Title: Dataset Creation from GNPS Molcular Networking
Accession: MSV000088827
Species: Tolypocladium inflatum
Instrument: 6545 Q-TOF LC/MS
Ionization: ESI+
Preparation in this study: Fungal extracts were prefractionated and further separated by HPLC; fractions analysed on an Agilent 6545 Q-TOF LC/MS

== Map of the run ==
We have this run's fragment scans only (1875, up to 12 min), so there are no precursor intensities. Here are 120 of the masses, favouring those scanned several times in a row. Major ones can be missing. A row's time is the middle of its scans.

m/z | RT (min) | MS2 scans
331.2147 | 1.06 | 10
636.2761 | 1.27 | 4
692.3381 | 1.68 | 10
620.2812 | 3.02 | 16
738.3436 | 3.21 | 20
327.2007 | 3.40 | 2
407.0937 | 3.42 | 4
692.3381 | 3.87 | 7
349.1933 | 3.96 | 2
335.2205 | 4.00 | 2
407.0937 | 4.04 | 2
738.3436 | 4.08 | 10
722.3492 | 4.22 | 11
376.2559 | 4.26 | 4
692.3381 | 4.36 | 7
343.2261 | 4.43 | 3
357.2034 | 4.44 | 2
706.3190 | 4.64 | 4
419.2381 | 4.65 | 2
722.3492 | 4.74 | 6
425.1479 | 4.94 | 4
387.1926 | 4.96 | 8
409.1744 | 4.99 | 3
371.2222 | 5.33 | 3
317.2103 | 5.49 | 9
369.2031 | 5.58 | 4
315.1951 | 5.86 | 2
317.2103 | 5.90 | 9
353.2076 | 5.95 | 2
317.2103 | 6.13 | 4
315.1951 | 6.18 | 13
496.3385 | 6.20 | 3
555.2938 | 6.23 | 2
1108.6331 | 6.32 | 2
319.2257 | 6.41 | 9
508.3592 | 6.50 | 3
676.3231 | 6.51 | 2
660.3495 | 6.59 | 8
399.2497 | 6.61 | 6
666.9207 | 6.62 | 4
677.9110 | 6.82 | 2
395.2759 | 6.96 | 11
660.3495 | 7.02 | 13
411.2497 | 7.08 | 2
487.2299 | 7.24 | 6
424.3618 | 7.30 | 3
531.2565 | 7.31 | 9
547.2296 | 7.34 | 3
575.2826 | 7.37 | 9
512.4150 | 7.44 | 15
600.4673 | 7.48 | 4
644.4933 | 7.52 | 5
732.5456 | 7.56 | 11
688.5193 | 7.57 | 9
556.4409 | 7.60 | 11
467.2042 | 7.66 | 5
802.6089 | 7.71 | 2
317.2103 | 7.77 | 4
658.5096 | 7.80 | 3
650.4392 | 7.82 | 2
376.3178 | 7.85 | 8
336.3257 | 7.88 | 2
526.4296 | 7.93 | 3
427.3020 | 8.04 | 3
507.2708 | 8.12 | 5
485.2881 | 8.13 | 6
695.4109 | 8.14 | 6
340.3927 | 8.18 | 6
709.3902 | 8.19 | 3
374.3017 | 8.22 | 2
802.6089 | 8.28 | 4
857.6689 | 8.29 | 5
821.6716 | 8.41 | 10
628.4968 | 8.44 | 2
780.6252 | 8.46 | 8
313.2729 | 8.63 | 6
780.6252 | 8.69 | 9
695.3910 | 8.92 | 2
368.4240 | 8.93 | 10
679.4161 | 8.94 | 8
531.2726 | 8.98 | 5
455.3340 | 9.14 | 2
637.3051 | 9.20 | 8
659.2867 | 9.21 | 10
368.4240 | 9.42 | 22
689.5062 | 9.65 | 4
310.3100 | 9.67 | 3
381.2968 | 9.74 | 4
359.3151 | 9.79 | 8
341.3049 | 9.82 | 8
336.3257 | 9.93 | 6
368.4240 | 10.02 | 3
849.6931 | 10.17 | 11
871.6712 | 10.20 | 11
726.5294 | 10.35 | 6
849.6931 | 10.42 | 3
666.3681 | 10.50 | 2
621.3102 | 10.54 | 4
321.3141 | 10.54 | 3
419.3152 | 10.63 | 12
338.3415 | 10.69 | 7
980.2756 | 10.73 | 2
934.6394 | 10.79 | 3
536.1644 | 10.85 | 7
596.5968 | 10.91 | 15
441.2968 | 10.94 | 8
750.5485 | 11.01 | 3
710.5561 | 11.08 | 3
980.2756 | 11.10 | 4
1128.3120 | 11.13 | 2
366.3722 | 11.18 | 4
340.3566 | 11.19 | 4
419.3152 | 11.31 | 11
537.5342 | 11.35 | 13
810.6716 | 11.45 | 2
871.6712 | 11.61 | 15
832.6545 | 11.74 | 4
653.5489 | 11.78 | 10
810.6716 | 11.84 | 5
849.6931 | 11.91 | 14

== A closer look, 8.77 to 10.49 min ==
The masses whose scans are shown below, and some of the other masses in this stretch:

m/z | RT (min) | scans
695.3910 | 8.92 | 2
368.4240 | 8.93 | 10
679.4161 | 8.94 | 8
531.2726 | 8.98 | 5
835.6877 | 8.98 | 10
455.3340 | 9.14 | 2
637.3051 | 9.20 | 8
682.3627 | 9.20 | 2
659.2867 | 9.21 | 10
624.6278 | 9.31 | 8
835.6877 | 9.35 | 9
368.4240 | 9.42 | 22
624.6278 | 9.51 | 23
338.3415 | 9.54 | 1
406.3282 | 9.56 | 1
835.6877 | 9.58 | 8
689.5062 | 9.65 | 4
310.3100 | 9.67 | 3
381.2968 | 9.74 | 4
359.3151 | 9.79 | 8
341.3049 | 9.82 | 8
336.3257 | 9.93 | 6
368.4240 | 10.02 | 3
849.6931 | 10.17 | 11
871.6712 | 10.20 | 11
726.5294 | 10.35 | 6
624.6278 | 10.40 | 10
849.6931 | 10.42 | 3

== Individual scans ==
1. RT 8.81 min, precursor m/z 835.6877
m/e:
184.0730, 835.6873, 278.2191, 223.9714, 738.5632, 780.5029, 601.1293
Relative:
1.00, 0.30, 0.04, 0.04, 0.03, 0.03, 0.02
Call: Ion formula probably C46H96N2O8P+.
Fragment ions: 184.0730 = C5H15NO4P+; 835.6873 = precursor

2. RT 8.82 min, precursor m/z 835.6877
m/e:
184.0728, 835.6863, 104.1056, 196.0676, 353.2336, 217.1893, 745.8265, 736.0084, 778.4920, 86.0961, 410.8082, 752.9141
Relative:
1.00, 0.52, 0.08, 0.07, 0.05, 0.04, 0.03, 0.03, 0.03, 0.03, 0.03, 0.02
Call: Ion formula C46H96N2O8P+; adduct and structure open. Class: Glycerophospholipids. A better scan would help confirm this.
Fragment ions: 184.0728 = C5H15NO4P+; 835.6863 = precursor

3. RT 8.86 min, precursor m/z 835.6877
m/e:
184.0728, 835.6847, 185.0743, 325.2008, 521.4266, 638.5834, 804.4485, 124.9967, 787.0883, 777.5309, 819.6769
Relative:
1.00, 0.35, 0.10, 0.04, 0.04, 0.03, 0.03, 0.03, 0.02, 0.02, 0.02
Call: Ion formula C46H96N2O8P+; adduct and structure open. A better scan would help confirm this.
Fragment ions: 184.0728 = C5H15NO4P+; 835.6847 = precursor

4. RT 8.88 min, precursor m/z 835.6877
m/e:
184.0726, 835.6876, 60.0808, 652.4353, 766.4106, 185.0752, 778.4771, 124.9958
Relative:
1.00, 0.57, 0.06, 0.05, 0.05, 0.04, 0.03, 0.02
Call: Ion formula C46H96N2O8P+; adduct and structure open. Class: Glycerophospholipids.
Fragment ions: 60.0808 = C3H10N+; 184.0726 = C5H15NO4P+; 835.6876 = precursor

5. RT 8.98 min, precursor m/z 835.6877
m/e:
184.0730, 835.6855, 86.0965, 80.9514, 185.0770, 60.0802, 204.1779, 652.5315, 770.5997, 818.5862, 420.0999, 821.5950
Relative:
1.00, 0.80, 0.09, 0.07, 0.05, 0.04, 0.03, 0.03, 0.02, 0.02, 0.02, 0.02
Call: Ion formula C46H96N2O8P+; adduct and structure open. Class: Glycerophospholipids.
Fragment ions: 60.0802 = C3H10N+; 86.0965 = C5H12N+; 184.0730 = C5H15NO4P+; 835.6855 = precursor

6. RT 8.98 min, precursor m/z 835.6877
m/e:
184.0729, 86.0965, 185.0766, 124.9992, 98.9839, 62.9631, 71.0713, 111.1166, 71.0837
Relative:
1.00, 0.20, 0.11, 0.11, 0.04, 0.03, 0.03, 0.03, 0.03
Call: Ion formula C46H96N2O8P+; adduct and structure open. Class: Glycerophospholipids.
Fragment ions: 86.0965 = C5H12N+; 124.9992 = C2H6O4P+; 184.0729 = C5H15NO4P+

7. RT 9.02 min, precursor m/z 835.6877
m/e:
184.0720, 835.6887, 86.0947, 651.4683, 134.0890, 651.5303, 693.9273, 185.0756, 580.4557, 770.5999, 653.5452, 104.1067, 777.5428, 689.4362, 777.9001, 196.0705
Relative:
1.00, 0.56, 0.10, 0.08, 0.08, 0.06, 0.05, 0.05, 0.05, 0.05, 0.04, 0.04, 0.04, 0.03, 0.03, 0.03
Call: Ion formula C46H96N2O8P+; adduct and structure open. Class: Glycerophospholipids.
Fragment ions: 104.1067 = C5H14NO+; 184.0720 = C5H15NO4P+; 651.4683 = C33H68N2O8P+; 651.5303 = C36H76O7P+; 653.5452 = C36H78O7P+; 835.6887 = precursor

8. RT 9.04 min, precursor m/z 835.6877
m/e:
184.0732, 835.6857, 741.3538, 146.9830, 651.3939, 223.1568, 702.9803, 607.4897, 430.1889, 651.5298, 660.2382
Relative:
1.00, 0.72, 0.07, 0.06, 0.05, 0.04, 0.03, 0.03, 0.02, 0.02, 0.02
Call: Ion formula C46H96N2O8P+; adduct and structure open.
Fragment ions: 146.9830 = C4H4O4P+; 184.0732 = C5H15NO4P+; 835.6857 = precursor

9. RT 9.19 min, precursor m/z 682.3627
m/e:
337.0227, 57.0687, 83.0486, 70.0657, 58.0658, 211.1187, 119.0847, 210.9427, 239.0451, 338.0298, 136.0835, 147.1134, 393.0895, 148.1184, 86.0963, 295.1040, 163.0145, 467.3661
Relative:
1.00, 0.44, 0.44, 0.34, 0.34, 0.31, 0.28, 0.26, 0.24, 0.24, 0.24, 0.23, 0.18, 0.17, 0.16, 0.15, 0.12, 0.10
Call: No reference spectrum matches. No confident formula. Fragments with one fitting formula: 119.0847 C9H11+, 86.0963 C5H12N+, 70.0657 C4H8N+, 58.0658 C3H8N+. Commonly read as 86.0963 (leucine or isoleucine immonium), 70.0657 (proline immonium), though other structures fit.

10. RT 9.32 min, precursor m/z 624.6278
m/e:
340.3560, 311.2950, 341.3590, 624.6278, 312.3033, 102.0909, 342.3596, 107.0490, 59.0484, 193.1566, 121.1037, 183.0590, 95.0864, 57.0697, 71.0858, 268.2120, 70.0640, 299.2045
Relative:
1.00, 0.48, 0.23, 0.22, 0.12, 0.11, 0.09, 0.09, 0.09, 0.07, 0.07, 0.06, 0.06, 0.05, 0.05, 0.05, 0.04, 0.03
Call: Ion C40H82NO3+, likely [M+H]+ of C40H81NO3; structure open. Class: Fatty Acyls.
Structure candidates for C40H81NO3 [M+H]+, most likely first: 2-[2-hydroxyethyl(octadecyl)amino]ethyl octadecanoate, CCCCCCCCCCCCCCCCCCN(CCO)CCOC(=O)CCCCCCCCCCCCCCCCC: 0.53; none of these: 0.47
Fragment ions: 57.0697 = C4H9+; 59.0484 = C3H7O+; 71.0858 = C5H11+; 95.0864 = C7H11+; 102.0909 = C5H12NO+; 107.0490 = C7H7O+; 311.2950 = C20H39O2+; 340.3560 = C22H46NO+; 624.6278 = precursor

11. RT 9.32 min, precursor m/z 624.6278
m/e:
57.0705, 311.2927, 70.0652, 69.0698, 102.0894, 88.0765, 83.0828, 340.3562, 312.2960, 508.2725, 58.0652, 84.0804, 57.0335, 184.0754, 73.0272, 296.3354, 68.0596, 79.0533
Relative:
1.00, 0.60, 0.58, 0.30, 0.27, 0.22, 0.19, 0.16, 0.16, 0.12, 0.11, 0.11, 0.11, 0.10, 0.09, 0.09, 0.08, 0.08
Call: Ion formula C40H82NO3+; adduct and structure open. Class: Fatty Acyls.
Structure candidates for C40H81NO3 [M+H]+, most likely first: 2-[2-hydroxyethyl(octadecyl)amino]ethyl octadecanoate, CCCCCCCCCCCCCCCCCCN(CCO)CCOC(=O)CCCCCCCCCCCCCCCCC: 0.45; none of these: 0.55
Fragment ions: 57.0335 = C3H5O+; 57.0705 = C4H9+; 58.0652 = C3H8N+; 69.0698 = C5H9+; 70.0652 = C4H8N+; 79.0533 = C6H7+; 84.0804 = C5H10N+; 88.0765 = C4H10NO+; 311.2927 = C20H39O2+; 340.3562 = C22H46NO+

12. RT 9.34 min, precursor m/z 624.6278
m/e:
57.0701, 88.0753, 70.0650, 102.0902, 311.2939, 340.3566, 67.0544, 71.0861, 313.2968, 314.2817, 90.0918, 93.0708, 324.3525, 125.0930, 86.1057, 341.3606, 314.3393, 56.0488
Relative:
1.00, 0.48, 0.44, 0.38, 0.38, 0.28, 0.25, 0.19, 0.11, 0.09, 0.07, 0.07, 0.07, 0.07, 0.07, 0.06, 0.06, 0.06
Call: Ion formula C40H82NO3+; adduct and structure open. Class: Fatty Acyls.
Structure candidates for C40H81NO3 [M+H]+, most likely first: 2-[2-hydroxyethyl(octadecyl)amino]ethyl octadecanoate, CCCCCCCCCCCCCCCCCCN(CCO)CCOC(=O)CCCCCCCCCCCCCCCCC: 0.46; none of these: 0.54
Fragment ions: 56.0488 = C3H6N+; 57.0701 = C4H9+; 67.0544 = C5H7+; 70.0650 = C4H8N+; 71.0861 = C5H11+; 88.0753 = C4H10NO+; 90.0918 = C4H12NO+; 93.0708 = C7H9+; 102.0902 = C5H12NO+; 311.2939 = C20H39O2+; 314.3393 = C20H44NO+; 340.3566 = C22H46NO+

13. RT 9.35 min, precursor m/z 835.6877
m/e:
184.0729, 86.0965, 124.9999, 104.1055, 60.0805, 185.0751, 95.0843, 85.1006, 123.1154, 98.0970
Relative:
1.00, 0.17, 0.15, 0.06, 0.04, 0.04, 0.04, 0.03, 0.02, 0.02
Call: Ion formula C46H96N2O8P+; adduct and structure open. Class: Glycerophospholipids.
Fragment ions: 86.0965 = C5H12N+; 124.9999 = C2H6O4P+; 184.0729 = C5H15NO4P+

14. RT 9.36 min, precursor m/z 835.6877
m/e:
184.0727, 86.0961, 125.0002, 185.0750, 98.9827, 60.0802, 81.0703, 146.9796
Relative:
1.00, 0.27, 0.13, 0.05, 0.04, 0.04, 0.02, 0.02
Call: Ion formula C46H96N2O8P+; adduct and structure open. Class: Glycerophospholipids.
Fragment ions: 86.0961 = C5H12N+; 125.0002 = C2H6O4P+; 184.0727 = C5H15NO4P+

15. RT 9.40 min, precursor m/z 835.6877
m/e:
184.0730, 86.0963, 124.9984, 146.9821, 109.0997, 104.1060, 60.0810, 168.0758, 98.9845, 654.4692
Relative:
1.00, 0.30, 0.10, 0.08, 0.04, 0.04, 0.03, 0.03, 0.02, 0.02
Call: Ion formula C46H96N2O8P+; adduct and structure open. Class: Glycerophospholipids.
Fragment ions: 86.0963 = C5H12N+; 124.9984 = C4HN2O3+; 184.0730 = C5H15NO4P+

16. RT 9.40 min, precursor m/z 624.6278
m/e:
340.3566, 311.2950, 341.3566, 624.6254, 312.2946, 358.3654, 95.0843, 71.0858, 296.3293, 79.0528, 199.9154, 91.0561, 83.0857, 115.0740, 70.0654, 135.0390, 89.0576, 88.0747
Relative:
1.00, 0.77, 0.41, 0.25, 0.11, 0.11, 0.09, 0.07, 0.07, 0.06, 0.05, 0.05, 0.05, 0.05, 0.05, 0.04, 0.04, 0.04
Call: Ion C40H82NO3+, likely [M+H]+ of C40H81NO3; structure open. Class: Fatty Acyls.
Structure candidates for C40H81NO3 [M+H]+, most likely first: 2-[2-hydroxyethyl(octadecyl)amino]ethyl octadecanoate, CCCCCCCCCCCCCCCCCCN(CCO)CCOC(=O)CCCCCCCCCCCCCCCCC: 0.54; none of these: 0.46
Fragment ions: 70.0654 = C4H8N+; 71.0858 = C5H11+; 83.0857 = C6H11+; 296.3293 = C20H42N+; 311.2950 = C20H39O2+; 340.3566 = C22H46NO+; 358.3654 = C22H48NO2+; 624.6254 = precursor

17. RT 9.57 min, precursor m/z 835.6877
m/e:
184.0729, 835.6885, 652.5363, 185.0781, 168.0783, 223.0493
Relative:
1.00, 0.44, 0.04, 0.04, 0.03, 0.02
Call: Ion formula C46H96N2O8P+; adduct and structure open. Class: Glycerophospholipids.
Fragment ions: 184.0729 = C5H15NO4P+; 835.6885 = precursor

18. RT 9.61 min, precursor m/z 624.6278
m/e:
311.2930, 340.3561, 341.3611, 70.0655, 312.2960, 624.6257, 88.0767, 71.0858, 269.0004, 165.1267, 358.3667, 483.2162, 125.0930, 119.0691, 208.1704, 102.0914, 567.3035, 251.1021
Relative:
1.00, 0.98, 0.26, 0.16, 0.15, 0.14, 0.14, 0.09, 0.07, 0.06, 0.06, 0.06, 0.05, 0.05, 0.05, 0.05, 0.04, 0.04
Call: Ion C40H82NO3+, likely [M+H]+ of C40H81NO3; structure open. Class: Fatty Acyls.
Structure candidates for C40H81NO3 [M+H]+, most likely first: 2-[2-hydroxyethyl(octadecyl)amino]ethyl octadecanoate, CCCCCCCCCCCCCCCCCCN(CCO)CCOC(=O)CCCCCCCCCCCCCCCCC: 0.54; none of these: 0.46
Fragment ions: 70.0655 = C4H8N+; 71.0858 = C5H11+; 102.0914 = C5H12NO+; 119.0691 = C5H11O3+; 165.1267 = C11H17O+; 208.1704 = C13H22NO+; 311.2930 = C20H39O2+; 340.3561 = C22H46NO+; 358.3667 = C22H48NO2+; 624.6257 = precursor

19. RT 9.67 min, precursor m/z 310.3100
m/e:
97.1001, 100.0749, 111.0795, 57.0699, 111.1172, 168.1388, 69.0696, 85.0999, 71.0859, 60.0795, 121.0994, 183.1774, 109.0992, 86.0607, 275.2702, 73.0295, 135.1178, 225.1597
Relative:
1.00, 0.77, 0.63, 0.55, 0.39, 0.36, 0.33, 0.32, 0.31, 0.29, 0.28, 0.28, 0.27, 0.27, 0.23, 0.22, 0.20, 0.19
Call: Tentatively the lipid FA 20:1 amide (C20H39NO, [M+H]+).
Fragment ions: 57.0699 = C4H9+; 69.0696 = C5H9+; 71.0859 = C5H11+; 86.0607 = C4H8NO+; 97.1001 = C7H13+; 100.0749 = C5H10NO+; 111.0795 = C7H11O+; 111.1172 = C8H15+; 168.1388 = C10H18NO+

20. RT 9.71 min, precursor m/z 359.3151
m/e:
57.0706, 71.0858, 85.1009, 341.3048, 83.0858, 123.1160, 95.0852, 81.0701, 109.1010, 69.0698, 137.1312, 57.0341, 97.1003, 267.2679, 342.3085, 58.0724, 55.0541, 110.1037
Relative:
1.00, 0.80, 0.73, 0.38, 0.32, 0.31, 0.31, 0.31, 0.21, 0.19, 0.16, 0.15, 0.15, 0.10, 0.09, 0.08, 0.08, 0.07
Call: MG 18:0, C21H42O4, [M+H]+ (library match). Class: monoacylglycerol.
Fragment ions: 55.0541 = C4H7+; 57.0341 = C3H5O+; 57.0706 = C4H9+; 69.0698 = C5H9+; 71.0858 = C5H11+; 81.0701 = C6H9+; 83.0858 = C6H11+; 85.1009 = C6H13+; 95.0852 = C7H11+; 97.1003 = C7H13+; 109.1010 = C8H13+; 123.1160 = C9H15+; 267.2679 = C18H35O+ (C3H8O3 lost); 341.3048 = C21H41O3+ (H2O lost)

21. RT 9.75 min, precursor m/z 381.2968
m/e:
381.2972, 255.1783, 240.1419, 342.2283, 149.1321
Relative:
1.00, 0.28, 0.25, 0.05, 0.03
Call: Elutes with scan 20, and the two masses fit one molecule, C21H42O4, as [M+H]+ there and [M+Na]+ here. The ion is then C21H42NaO4+.

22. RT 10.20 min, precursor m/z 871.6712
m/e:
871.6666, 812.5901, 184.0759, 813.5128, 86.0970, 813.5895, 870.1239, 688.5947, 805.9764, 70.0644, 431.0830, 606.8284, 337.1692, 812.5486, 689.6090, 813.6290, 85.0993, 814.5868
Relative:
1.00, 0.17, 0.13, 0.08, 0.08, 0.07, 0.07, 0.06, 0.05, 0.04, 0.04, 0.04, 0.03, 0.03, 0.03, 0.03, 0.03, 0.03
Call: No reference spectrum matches. No confident formula. Fragments with one fitting formula: 86.0970 C5H12N+, 70.0644 C4H8N+. Commonly read as 70.0644 (proline immonium), though other structures fit.

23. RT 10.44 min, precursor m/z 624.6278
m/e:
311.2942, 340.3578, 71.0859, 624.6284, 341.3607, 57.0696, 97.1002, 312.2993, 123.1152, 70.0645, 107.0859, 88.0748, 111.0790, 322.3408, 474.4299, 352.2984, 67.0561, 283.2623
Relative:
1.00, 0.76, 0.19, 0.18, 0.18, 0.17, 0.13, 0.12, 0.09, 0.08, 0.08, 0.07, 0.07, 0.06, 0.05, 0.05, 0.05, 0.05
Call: Ion C40H82NO3+, likely [M+H]+ of C40H81NO3; structure open. Class: Fatty Acyls.
Structure candidates for C40H81NO3 [M+H]+, most likely first: 2-[2-hydroxyethyl(octadecyl)amino]ethyl octadecanoate, CCCCCCCCCCCCCCCCCCN(CCO)CCOC(=O)CCCCCCCCCCCCCCCCC: 0.54; none of these: 0.46
Fragment ions: 57.0696 = C4H9+; 70.0645 = C4H8N+; 71.0859 = C5H11+; 88.0748 = C4H10NO+; 97.1002 = C7H13+; 107.0859 = C8H11+; 283.2623 = C18H35O2+; 311.2942 = C20H39O2+; 340.3578 = C22H46NO+; 624.6284 = precursor

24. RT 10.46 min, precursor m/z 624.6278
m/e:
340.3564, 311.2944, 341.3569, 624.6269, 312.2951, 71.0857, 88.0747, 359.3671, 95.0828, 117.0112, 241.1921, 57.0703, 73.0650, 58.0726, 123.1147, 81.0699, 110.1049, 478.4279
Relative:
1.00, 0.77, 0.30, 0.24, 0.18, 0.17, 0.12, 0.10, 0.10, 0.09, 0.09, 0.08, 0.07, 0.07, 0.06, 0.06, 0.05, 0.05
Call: Ion C40H82NO3+, likely [M+H]+ of C40H81NO3; structure open. Class: Fatty Acyls.
Structure candidates for C40H81NO3 [M+H]+, most likely first: 2-[2-hydroxyethyl(octadecyl)amino]ethyl octadecanoate, CCCCCCCCCCCCCCCCCCN(CCO)CCOC(=O)CCCCCCCCCCCCCCCCC: 0.54; none of these: 0.46
Fragment ions: 57.0703 = C4H9+; 71.0857 = C5H11+; 73.0650 = C4H9O+; 81.0699 = C6H9+; 88.0747 = C4H10NO+; 311.2944 = C20H39O2+; 340.3564 = C22H46NO+; 624.6269 = precursor

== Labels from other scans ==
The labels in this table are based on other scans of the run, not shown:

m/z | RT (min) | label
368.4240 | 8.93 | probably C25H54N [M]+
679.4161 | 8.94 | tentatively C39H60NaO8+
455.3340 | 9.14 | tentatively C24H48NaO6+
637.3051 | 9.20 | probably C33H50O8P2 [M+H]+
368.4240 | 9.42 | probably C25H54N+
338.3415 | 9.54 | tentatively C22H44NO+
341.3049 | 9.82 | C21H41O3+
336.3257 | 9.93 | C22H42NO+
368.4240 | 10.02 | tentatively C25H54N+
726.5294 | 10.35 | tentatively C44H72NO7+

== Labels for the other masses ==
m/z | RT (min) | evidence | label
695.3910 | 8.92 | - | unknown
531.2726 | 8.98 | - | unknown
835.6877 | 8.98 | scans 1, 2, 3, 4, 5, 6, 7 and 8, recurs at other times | tentatively C46H96N2O8P+ (perhaps background, or a peak's tail)
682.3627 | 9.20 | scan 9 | unknown
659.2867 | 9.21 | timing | probably [M+Na]+ of the molecule that gives 637.3051 (C33H50O8P2)
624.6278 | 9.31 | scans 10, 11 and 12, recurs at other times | probably C40H81NO3 [M+H]+ (perhaps background, or a peak's tail)
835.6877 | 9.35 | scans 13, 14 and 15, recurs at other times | C46H96N2O8P+ (perhaps background, or a peak's tail)
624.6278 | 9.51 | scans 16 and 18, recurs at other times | probably C40H81NO3 [M+H]+ (perhaps background, or a peak's tail)
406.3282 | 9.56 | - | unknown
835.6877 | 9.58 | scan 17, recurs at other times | C46H96N2O8P+ (perhaps background, or a peak's tail)
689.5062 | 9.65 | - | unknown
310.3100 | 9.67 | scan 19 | tentatively FA 20:1 amide, C20H39NO [M+H]+
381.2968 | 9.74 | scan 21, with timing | probably [M+Na]+ of the molecule that gives 359.3151 (putatively MG 18:0)
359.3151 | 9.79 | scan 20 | putatively MG 18:0, C21H42O4 [M+H]+
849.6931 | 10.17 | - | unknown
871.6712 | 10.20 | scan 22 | unknown
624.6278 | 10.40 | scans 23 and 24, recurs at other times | probably C40H81NO3 [M+H]+ (perhaps background, or a peak's tail)
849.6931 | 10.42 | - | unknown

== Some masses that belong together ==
- At 9.20 min, 2 masses probably come from one molecule, C33H50O8P2: 637.3051 [M+H]+ and 659.2867 [M+Na]+.
- At 9.79 min, 2 masses probably come from one molecule, putatively MG 18:0 (C21H42O4): 359.3151 [M+H]+ and 381.2968 [M+Na]+.